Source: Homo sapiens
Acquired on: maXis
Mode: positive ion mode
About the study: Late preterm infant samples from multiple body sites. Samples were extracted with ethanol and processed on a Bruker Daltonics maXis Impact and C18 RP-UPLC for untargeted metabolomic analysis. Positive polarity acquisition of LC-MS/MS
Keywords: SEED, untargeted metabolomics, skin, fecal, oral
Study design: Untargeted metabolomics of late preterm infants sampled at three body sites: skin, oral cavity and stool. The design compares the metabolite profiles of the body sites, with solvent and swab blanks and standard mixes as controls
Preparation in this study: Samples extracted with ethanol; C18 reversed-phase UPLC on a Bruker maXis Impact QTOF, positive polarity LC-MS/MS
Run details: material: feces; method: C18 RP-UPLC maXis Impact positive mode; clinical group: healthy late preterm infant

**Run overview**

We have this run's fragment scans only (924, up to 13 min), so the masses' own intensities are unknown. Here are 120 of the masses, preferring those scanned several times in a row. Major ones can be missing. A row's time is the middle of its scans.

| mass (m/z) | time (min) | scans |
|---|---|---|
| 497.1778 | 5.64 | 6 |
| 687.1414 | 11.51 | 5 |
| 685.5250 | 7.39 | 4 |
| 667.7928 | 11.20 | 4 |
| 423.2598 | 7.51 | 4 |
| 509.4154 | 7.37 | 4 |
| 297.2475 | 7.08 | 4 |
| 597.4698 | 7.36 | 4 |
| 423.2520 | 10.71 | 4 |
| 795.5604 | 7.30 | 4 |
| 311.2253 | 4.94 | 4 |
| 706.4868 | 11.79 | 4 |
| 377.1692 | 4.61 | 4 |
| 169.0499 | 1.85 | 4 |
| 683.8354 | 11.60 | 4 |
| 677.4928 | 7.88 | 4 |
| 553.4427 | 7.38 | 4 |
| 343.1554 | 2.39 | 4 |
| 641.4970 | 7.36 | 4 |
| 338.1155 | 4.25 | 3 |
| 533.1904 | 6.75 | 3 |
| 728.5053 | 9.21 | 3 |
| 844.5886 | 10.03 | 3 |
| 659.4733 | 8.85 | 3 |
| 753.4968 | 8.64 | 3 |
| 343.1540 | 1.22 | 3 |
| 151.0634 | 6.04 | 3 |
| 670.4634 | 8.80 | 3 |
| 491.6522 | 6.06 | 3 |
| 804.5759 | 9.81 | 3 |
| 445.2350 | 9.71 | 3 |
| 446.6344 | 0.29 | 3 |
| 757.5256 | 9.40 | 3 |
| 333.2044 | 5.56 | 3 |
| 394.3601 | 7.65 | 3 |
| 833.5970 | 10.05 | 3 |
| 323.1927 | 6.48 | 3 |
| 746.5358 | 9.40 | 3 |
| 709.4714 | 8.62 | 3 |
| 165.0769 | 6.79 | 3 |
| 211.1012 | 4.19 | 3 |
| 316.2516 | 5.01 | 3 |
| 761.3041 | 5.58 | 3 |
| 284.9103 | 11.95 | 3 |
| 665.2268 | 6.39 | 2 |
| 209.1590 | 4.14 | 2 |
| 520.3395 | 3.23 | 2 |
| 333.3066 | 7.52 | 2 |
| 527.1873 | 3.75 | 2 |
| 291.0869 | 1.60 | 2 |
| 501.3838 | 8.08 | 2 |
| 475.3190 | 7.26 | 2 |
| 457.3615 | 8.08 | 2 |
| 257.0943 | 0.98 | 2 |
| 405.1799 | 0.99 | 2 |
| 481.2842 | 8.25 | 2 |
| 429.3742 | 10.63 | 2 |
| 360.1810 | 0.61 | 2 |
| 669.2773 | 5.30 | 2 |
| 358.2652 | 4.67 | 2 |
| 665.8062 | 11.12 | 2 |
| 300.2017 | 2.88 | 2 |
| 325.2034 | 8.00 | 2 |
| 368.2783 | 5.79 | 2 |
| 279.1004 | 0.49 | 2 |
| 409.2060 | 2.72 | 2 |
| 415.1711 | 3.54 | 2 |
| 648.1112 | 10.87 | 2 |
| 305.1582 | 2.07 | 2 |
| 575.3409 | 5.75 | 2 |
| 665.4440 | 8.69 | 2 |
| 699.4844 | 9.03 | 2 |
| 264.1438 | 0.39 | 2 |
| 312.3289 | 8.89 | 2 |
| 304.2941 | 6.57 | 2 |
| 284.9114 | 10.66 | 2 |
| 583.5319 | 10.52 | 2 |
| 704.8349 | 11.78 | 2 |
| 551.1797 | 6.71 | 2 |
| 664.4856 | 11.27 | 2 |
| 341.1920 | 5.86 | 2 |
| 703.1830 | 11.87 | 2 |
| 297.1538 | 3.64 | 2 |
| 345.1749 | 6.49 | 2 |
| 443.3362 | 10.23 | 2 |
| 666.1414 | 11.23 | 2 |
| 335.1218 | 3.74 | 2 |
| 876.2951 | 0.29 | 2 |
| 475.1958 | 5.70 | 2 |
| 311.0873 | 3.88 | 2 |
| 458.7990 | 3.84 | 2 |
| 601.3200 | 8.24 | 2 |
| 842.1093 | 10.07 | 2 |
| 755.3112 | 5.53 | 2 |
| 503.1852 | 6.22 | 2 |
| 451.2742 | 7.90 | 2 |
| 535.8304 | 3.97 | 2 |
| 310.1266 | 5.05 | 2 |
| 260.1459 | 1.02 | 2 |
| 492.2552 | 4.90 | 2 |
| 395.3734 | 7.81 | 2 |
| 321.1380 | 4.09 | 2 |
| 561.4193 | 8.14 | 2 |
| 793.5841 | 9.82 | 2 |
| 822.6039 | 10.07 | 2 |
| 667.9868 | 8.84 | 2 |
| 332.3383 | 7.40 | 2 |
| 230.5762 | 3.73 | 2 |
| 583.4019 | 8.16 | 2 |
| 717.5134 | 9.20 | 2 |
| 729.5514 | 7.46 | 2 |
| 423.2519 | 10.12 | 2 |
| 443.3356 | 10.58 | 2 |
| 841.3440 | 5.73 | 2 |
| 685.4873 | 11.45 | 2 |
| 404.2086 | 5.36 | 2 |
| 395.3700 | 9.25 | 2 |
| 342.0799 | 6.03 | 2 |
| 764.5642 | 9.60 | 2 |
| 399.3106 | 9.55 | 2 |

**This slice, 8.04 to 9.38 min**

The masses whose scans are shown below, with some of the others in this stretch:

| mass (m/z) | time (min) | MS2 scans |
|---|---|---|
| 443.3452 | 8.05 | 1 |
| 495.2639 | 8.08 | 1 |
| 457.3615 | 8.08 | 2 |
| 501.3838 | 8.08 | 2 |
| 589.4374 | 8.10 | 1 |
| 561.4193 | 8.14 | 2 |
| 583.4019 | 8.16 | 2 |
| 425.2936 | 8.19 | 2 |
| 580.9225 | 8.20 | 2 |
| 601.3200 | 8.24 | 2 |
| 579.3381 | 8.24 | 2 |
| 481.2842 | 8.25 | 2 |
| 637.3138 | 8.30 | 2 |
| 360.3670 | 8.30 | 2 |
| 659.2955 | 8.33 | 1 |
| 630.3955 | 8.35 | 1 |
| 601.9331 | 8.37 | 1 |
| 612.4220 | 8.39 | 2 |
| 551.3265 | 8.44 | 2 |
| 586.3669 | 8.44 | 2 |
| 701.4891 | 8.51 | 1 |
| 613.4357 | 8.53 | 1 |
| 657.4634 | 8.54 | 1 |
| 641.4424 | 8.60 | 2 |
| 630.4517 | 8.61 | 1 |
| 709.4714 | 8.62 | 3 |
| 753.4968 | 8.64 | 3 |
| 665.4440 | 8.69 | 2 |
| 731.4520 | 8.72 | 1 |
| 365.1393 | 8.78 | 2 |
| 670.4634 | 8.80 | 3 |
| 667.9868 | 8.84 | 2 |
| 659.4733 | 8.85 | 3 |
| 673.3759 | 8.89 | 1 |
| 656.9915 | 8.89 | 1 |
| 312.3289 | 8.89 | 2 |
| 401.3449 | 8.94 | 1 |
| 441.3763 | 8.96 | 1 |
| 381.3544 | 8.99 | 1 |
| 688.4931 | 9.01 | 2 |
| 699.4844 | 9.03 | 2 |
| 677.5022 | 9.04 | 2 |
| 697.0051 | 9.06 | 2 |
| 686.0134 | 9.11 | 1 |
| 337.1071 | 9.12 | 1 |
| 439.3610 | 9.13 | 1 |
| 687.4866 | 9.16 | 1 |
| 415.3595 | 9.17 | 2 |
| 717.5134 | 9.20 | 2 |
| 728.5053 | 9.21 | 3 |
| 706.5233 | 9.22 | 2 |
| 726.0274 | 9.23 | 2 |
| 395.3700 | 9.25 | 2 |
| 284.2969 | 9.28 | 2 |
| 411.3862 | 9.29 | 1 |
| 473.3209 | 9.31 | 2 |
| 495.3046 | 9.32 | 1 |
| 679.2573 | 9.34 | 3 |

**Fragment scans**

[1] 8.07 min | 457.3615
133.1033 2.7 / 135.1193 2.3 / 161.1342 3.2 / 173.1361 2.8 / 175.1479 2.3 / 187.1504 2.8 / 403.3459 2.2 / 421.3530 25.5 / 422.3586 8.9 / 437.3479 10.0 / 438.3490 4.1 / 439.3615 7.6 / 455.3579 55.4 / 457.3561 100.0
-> Ion formula probably C30H47O3+. The selected precursor is its M+2 isotope peak.

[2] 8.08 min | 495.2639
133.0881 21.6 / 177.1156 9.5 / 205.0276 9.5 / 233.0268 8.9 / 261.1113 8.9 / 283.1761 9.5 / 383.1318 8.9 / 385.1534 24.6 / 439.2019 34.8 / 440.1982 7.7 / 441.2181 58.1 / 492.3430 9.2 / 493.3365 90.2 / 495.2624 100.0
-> Ion formula probably C30H40O4P+. A better scan would help confirm this.

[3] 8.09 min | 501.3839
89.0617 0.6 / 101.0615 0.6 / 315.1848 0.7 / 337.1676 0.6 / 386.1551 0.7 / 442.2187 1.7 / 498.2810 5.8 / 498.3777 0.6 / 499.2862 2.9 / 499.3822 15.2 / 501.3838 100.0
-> Ion formula probably C26H54NaO7+. This ion alone may not settle the call.

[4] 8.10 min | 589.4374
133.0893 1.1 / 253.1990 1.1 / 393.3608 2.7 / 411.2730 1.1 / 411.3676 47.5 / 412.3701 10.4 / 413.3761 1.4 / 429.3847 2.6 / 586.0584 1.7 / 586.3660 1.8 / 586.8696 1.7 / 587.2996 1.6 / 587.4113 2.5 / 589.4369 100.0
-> Ion formula probably C30H62NaO9+. This ion alone may not settle the call.

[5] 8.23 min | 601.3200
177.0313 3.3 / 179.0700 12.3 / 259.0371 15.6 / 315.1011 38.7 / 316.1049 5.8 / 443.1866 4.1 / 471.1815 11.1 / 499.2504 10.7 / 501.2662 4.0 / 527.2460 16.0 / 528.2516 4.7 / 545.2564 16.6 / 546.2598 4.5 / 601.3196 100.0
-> Likely formula C28H51O10P ([M+Na]+, ion C28H51NaO10P+). A better scan would help confirm this.
Annotated peaks: 471.1815 = C20H33NaO9P+; 545.2564 = C24H43NaO10P+; 601.3196 = C28H51NaO10P+ (precursor)

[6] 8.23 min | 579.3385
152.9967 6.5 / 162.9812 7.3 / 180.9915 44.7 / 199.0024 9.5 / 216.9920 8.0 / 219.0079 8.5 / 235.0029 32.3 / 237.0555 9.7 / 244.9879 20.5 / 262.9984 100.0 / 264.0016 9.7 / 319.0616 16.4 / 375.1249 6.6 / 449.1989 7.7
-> Appears at about the same time as scan 5, and the two masses fit one molecule, C28H51O10P, as [M+Na]+ there and [M+H]+ here. So this ion is probably C28H52O10P+.

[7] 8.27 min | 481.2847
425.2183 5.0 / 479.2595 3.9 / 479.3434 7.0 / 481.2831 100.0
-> Ion formula probably C32H37N2O2+. A better scan would help confirm this.

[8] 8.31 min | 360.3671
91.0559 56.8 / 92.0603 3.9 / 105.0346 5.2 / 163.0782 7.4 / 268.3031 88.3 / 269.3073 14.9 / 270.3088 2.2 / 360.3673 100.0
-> Tentatively Cetalkonium, CCCCCCCCCCCCCCCC[N+](C)(C)Cc1ccccc1 or a related isomer (C25H46N, [M]+). Likely class: Benzene and substituted derivatives.
Annotated peaks: 91.0559 = C7H7+; 268.3031 = C18H38N+; 360.3673 = C25H46N+ (precursor)

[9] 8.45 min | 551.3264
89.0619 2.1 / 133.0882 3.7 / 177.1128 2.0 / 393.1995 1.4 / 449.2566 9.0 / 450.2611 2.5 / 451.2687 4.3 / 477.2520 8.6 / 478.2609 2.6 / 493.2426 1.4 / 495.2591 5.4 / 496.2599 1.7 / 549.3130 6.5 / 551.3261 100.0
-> Likely formula C33H43FN2O4 ([M+H]+, ion C33H44FN2O4+). A better scan would help confirm this.
Annotated peaks: 393.1995 = C24H26FN2O2+; 477.2520 = C29H34FN2O3+; 551.3261 = C33H44FN2O4+ (precursor)
Ranked candidates for C33H43FN2O4 [M+H]+: Cc1nc2c(cc(C3CCC(C)(C)CC3)n2C)c(-c2cc(F)c3c(c2C)CCCO3)c1C(OC(C)(C)C)C(=O)O 0.27; not listed 0.73

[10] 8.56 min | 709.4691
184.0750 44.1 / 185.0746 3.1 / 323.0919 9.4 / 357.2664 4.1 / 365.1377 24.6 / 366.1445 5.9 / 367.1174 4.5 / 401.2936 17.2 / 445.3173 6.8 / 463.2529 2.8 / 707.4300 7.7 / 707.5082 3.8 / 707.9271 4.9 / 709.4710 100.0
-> Tentatively the lipid SM 32:3;O2 (C37H71N2O6P, [M+K]+). This ion alone may not settle the call.

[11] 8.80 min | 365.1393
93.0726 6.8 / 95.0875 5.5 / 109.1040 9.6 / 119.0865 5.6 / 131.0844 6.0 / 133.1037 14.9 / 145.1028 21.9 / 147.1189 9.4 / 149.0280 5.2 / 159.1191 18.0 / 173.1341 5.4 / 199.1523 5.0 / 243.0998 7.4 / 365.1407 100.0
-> Ion formula probably C22H21O5+.
Annotated peaks: 95.0875 = C7H11+; 119.0865 = C9H11+; 131.0844 = C10H11+; 145.1028 = C11H13+; 147.1189 = C11H15+; 159.1191 = C12H15+; 243.0998 = C15H15O3+; 365.1407 = C22H21O5+ (precursor)

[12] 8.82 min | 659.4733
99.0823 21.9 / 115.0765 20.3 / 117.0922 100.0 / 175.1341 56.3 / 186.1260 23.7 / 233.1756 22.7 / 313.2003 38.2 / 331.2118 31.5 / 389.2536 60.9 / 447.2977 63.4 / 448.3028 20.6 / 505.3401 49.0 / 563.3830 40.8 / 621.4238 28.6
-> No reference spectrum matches. Ranked ion formulas (unconfirmed): C36H67O10+ 0.25.

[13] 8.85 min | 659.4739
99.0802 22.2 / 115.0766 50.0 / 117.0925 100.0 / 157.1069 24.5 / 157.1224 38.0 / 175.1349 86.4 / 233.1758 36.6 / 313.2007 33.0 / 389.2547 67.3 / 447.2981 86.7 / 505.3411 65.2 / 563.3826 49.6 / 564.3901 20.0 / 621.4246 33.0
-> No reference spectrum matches. No confident formula.

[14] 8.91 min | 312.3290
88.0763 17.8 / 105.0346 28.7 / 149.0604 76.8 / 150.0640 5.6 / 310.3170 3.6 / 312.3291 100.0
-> Ion formula C20H42NO+; adduct and structure open. A better scan would help confirm this.

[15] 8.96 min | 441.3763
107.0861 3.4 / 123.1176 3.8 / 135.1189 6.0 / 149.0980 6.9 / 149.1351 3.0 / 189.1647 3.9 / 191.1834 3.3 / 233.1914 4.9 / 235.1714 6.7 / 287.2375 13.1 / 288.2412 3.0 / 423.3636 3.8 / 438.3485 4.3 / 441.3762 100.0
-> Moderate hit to 11-oxo-alpha-amyrin, CC1CCC2(C)CCC3(C)C(=CC(=O)C4C5(C)CCC(O)C(C)(C)C5CCC43C)C2C1C; C30H48O2 as [M+H]+. The formula is firmer than the structure.
Annotated peaks: 107.0861 = C8H11+; 123.1176 = C9H15+; 135.1189 = C10H15+; 149.0980 = C10H13O+; 189.1647 = C14H21+; 233.1914 = C16H25O+; 235.1714 = C15H23O2+; 287.2375 = C20H31O+; 423.3636 = C30H47O+; 441.3762 = C30H49O2+ (precursor)

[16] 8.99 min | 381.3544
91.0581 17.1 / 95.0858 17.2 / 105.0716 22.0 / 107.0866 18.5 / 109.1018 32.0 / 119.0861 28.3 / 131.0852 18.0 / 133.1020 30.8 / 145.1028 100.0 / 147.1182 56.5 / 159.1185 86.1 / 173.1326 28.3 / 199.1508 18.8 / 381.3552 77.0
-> Likely formula C28H48O2 ([M+H-2H2O]+, ion C28H45+).
Annotated peaks: 95.0858 = C7H11+; 105.0716 = C8H9+; 107.0866 = C8H11+; 109.1018 = C8H13+; 119.0861 = C9H11+; 131.0852 = C10H11+; 133.1020 = C10H13+; 145.1028 = C11H13+; 147.1182 = C11H15+; 159.1185 = C12H15+; 173.1326 = C13H17+; 199.1508 = C15H19+; 381.3552 = C28H45+ (precursor)

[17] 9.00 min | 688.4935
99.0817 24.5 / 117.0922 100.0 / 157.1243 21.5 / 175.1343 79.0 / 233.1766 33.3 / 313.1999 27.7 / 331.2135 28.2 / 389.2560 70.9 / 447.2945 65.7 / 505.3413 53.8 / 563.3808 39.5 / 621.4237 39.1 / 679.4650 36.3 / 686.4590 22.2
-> Ion formula probably C37H70NO10+.
Annotated peaks: 99.0817 = C6H11O+; 117.0922 = C6H13O2+; 157.1243 = C9H17O2+; 175.1343 = C9H19O3+; 233.1766 = C12H25O4+; 313.1999 = C17H29O5+; 331.2135 = C17H31O6+; 389.2560 = C20H37O7+; 447.2945 = C23H43O8+; 505.3413 = C26H49O9+; 563.3808 = C29H55O10+

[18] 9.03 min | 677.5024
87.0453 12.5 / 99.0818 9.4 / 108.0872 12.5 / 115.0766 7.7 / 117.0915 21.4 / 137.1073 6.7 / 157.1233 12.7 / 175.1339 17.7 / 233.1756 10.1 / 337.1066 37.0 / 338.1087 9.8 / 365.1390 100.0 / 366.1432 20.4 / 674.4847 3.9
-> Ion formula probably C37H70N2NaO7+. A better scan would help confirm this.

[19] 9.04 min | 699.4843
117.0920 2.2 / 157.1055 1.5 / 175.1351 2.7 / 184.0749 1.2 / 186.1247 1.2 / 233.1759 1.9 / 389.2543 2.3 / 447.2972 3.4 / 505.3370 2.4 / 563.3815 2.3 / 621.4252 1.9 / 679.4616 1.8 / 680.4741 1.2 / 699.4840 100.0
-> Ion formula probably C38H69NO8P+. The selected precursor is its M+1 isotope peak.

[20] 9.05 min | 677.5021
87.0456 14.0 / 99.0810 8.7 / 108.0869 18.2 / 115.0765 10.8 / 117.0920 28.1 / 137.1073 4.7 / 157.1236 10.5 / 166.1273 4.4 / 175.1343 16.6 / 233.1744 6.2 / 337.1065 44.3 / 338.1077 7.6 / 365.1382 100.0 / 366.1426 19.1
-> Ion formula probably C37H70N2NaO7+. A better scan would help confirm this.

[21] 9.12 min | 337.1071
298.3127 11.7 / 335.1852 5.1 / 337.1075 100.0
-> Ion formula probably C18H18NaO5+. A better scan would help confirm this.

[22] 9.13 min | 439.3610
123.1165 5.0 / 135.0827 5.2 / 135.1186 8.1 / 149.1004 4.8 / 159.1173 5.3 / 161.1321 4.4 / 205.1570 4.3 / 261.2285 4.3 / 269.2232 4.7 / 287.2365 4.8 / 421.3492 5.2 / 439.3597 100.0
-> Ion formula probably C30H47O2+.
Annotated peaks: 123.1165 = C9H15+; 135.0827 = C9H11O+; 135.1186 = C10H15+; 159.1173 = C12H15+; 161.1321 = C12H17+; 205.1570 = C14H21O+; 287.2365 = C20H31O+; 421.3492 = C30H45O+; 439.3597 = C30H47O2+ (precursor)
Ranked candidates for C30H46O2 [M+H]+: Gypensapogenin C, CC(C)=C1CC=C(C2CCC3(C)C2CCC2C4(C)CCC(O)C(C)(C)C4CCC23C)C1=O 0.17; Momordicinin, CC1CCC23CCC4(C)C5(C)CCC6C(C)(C)C(=O)CCC6(C)C5C=CC4(OC2)C3C1C 0.06; not listed 0.77

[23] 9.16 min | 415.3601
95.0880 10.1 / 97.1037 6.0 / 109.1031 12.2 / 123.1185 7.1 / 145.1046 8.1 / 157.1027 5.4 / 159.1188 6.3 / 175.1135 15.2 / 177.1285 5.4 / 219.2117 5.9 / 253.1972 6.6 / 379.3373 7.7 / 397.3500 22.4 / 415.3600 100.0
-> Likely formula C28H46O2 ([M+H]+, ion C28H47O2+).
Annotated peaks: 109.1031 = C8H13+; 123.1185 = C9H15+; 157.1027 = C12H13+; 159.1188 = C12H15+; 175.1135 = C12H15O+; 177.1285 = C12H17O+; 219.2117 = C16H27+; 379.3373 = C28H43+; 397.3500 = C28H45O+; 415.3600 = C28H47O2+ (precursor)
Ranked candidates for C28H46O2 [M+H]+: CC(C)C(C)CCC(C)C1CCC2C3C(C=O)=C4CC(O)CCC4(C)C3CCC12C 0.11; 7-Ketocampesterol, CC(C)C(C)CCC(C)C1CCC2C3C(=O)C=C4CC(O)CCC4(C)C3CCC12C 0.07; CCC(CCCC1CCC2C3C(=O)C=C4CC(O)CCC4(C)C3CCC12C)C(C)C 0.04; CC(CCCC(C)(C)C)C1CCC2C3C(=O)C=C4CC(O)CCC4(C)C3CCC12C 0.03; not listed 0.75

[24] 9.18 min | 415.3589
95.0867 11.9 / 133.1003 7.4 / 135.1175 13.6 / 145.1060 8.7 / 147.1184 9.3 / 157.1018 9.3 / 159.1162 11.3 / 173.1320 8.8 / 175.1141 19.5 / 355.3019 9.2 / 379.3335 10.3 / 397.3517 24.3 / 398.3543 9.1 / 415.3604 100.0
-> Likely formula C28H46O2 ([M+H]+, ion C28H47O2+).
Annotated peaks: 95.0867 = C7H11+; 133.1003 = C10H13+; 135.1175 = C10H15+; 147.1184 = C11H15+; 157.1018 = C12H13+; 159.1162 = C12H15+; 173.1320 = C13H17+; 175.1141 = C12H15O+; 355.3019 = C25H39O+; 379.3335 = C28H43+; 397.3517 = C28H45O+; 415.3604 = C28H47O2+ (precursor)
Ranked candidates for C28H46O2 [M+H]+: CC(C)C(C)CCC(C)C1CCC2C3C(C=O)=C4CC(O)CCC4(C)C3CCC12C 0.19; 7-Ketocampesterol, CC(C)C(C)CCC(C)C1CCC2C3C(=O)C=C4CC(O)CCC4(C)C3CCC12C 0.06; CCC(CCCC1CCC2C3C(=O)C=C4CC(O)CCC4(C)C3CCC12C)C(C)C 0.06; CC(CCCC(C)(C)C)C1CCC2C3C(=O)C=C4CC(O)CCC4(C)C3CCC12C 0.03; not listed 0.66

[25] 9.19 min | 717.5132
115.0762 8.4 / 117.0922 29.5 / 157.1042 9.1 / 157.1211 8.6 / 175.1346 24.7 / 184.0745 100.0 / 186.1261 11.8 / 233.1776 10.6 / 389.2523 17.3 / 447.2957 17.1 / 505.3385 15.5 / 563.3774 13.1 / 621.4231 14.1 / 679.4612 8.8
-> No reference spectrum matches. Ranked ion formulas (unconfirmed): C46H69O6+ 0.14.

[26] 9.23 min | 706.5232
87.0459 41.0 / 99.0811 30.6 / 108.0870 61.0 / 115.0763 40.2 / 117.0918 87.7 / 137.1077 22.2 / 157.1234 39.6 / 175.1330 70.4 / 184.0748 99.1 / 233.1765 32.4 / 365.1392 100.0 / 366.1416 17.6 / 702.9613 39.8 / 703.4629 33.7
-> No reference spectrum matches. No confident formula. Small ions: 87.0459 C4H7O2+.

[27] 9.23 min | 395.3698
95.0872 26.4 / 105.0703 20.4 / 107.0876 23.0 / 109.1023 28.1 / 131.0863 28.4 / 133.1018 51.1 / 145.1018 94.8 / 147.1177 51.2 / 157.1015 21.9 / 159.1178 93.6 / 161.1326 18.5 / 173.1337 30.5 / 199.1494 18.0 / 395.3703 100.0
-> Ion formula probably C29H47+. Likely class: Steroids and steroid derivatives.
Annotated peaks: 95.0872 = C7H11+; 105.0703 = C8H9+; 107.0876 = C8H11+; 109.1023 = C8H13+; 131.0863 = C10H11+; 133.1018 = C10H13+; 145.1018 = C11H13+; 147.1177 = C11H15+; 157.1015 = C12H13+; 159.1178 = C12H15+; 161.1326 = C12H17+; 173.1337 = C13H17+; 199.1494 = C15H19+; 395.3703 = C29H47+ (precursor)
Ranked candidates: Ikshusterol, CCC(CCC(C)C1CCC2C3C(O)C=C4CC(O)CCC4(C)C3CCC12C)C(C)C as [M+H-2H2O]+ 0.19; Stigmast-4-ene-3,6-diol, CCC(CCC(C)C1CCC2C3CC(O)C4=CC(O)CCC4(C)C3CCC12C)C(C)C as [M+H-2H2O]+ 0.04; CCC(CCC(C)C1CCC2C3C=CC4=CC=CCC4(C)C3CCC12C)C(C)C as [M+H]+ 0.04; not listed 0.73

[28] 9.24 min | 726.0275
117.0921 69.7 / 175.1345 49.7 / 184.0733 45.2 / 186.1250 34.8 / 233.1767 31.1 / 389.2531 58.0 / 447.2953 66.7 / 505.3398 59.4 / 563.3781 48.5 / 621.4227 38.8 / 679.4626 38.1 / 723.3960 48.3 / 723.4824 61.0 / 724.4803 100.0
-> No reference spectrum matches. No confident formula.

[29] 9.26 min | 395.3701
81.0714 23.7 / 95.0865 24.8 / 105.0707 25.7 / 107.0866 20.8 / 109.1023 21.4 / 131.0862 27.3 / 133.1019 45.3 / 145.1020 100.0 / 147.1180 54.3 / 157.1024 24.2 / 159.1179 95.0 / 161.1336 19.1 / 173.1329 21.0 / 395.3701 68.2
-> Likely formula C29H50O2 ([M+H-2H2O]+, ion C29H47+).
Annotated peaks: 81.0714 = C6H9+; 95.0865 = C7H11+; 105.0707 = C8H9+; 107.0866 = C8H11+; 109.1023 = C8H13+; 131.0862 = C10H11+; 133.1019 = C10H13+; 145.1020 = C11H13+; 147.1180 = C11H15+; 157.1024 = C12H13+; 159.1179 = C12H15+; 161.1336 = C12H17+; 173.1329 = C13H17+; 395.3701 = C29H47+ (precursor)

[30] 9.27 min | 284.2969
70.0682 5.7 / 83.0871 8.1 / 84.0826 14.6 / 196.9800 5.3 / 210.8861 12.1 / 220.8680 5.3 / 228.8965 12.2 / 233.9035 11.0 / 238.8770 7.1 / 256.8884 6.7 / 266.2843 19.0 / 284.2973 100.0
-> Likely formula C18H37NO ([M+H]+, ion C18H38NO+).

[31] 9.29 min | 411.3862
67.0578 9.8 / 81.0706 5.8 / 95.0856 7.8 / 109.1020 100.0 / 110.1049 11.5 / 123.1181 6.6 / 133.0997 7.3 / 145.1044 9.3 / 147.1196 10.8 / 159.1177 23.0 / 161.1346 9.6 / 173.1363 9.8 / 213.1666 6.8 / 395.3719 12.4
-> Likely formula C26H50O3 ([M+H]+, ion C26H51O3+). A better scan would help confirm this.
Annotated peaks: 81.0706 = C6H9+; 95.0856 = C7H11+; 109.1020 = C8H13+; 123.1181 = C9H15+; 133.0997 = C10H13+; 159.1177 = C12H15+; 161.1346 = C12H17+

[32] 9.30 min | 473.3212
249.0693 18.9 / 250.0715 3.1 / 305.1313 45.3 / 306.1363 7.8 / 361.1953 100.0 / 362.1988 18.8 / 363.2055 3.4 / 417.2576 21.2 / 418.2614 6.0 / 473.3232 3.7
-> Likely formula C29H45O3P ([M+H]+, ion C29H46O3P+). Likely class: Benzene and substituted derivatives.
Annotated peaks: 305.1313 = C17H22O3P+; 361.1953 = C21H30O3P+; 417.2576 = C25H38O3P+; 473.3232 = C29H46O3P+ (precursor)
Ranked candidates for C29H45O3P [M+H]+: CC(C)(C)c1ccc(OP(C)(=O)Oc2ccc(C(C)(C)C)cc2C(C)(C)C)c(C(C)(C)C)c1 0.25; bis(2,4-ditert-butylphenyl) methyl phosphite, COP(Oc1ccc(C(C)(C)C)cc1C(C)(C)C)Oc1ccc(C(C)(C)C)cc1C(C)(C)C 0.14; Cc1cc(C(C)(C)C)c(OP(O)Oc2ccc(C(C)(C)C)cc2C(C)(C)C)c(C(C)(C)C)c1 0.11; not listed 0.50

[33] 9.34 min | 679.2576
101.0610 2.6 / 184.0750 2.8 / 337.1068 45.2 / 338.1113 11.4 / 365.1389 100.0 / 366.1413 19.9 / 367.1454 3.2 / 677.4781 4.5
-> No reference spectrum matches. Ranked ion formulas (unconfirmed): C28H43N2O17+ 0.11.

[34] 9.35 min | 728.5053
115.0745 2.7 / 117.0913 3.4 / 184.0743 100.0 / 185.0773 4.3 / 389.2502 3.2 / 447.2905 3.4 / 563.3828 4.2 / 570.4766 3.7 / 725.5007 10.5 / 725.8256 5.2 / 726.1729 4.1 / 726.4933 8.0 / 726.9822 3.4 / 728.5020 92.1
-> Ion formula probably C38H76KNO7P+.

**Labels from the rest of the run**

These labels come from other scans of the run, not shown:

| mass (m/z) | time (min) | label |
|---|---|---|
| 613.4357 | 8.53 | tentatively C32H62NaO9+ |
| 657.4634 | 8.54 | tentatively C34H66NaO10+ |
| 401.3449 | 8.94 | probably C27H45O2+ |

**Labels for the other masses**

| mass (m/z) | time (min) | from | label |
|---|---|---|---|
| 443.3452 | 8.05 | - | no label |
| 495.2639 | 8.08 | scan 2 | tentatively C30H40O4P+ |
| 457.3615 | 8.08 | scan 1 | perhaps an isotope peak of C30H47O3+ |
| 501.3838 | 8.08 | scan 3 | tentatively C26H54NaO7+ |
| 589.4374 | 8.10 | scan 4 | tentatively C30H62NaO9+ |
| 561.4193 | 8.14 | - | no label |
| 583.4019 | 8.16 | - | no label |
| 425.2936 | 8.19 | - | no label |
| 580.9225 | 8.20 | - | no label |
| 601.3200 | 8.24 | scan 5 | probably C28H51O10P [M+Na]+ |
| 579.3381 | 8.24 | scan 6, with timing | probably [M+H]+ of the molecule that gives 601.3200 (C28H51O10P) |
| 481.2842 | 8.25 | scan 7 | tentatively C32H37N2O2+ |
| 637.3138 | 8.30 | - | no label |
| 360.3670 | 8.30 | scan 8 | tentatively Cetalkonium or an isomer, C25H46N [M]+, usually a lab contaminant |
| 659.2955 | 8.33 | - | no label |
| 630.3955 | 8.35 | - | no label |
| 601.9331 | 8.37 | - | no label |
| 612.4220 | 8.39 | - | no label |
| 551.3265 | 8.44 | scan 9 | probably C33H43FN2O4 [M+H]+ |
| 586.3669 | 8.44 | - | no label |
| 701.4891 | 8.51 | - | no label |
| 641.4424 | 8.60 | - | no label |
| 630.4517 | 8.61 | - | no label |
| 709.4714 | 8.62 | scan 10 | tentatively SM 32:3;O2, C37H71N2O6P [M+K]+ |
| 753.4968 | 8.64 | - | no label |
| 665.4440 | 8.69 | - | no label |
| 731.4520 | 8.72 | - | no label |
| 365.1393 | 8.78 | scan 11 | tentatively C22H21O5+ |
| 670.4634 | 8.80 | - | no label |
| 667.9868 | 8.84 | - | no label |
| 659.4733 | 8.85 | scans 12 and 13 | no label |
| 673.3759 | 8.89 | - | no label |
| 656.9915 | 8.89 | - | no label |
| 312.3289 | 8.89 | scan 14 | probably C20H42NO+ |
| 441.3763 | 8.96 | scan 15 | tentatively 11-oxo-alpha-amyrin or an isomer, C30H48O2 [M+H]+ |
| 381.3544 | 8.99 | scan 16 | probably C28H48O2 [M+H-2H2O]+ |
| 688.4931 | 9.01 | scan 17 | tentatively C37H70NO10+ |
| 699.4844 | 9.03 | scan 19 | perhaps an isotope peak of C38H69NO8P+ |
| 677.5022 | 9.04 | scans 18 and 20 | tentatively C37H70N2NaO7+ |
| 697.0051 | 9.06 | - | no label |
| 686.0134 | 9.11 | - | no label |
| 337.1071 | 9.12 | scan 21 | tentatively C18H18NaO5+ |
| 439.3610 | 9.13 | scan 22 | tentatively C30H47O2+ |
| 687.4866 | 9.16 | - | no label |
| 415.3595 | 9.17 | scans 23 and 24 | probably C28H46O2 [M+H]+ |
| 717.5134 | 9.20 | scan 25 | no label |
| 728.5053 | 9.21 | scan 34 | tentatively C38H76KNO7P+ |
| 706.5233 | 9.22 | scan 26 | no label |
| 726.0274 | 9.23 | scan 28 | no label |
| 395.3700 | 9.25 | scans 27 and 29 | probably C29H50O2 [M+H-2H2O]+ |
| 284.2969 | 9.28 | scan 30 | probably C18H37NO [M+H]+ |
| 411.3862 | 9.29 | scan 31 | probably C26H50O3 [M+H]+ |
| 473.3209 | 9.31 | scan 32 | probably C29H45O3P [M+H]+ |
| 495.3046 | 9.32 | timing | probably [M+Na]+ of the molecule that gives 473.3209 (C29H45O3P) |
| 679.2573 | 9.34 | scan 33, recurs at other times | no label (perhaps background, or a peak's tail) |

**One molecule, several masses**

- At 8.24 min, 2 masses probably come from one molecule, C28H51O10P: 601.3200 [M+Na]+ and 579.3381 [M+H]+.
- At 9.31 min, 2 masses probably come from one molecule, C29H45O3P: 473.3209 [M+H]+ and 495.3046 [M+Na]+.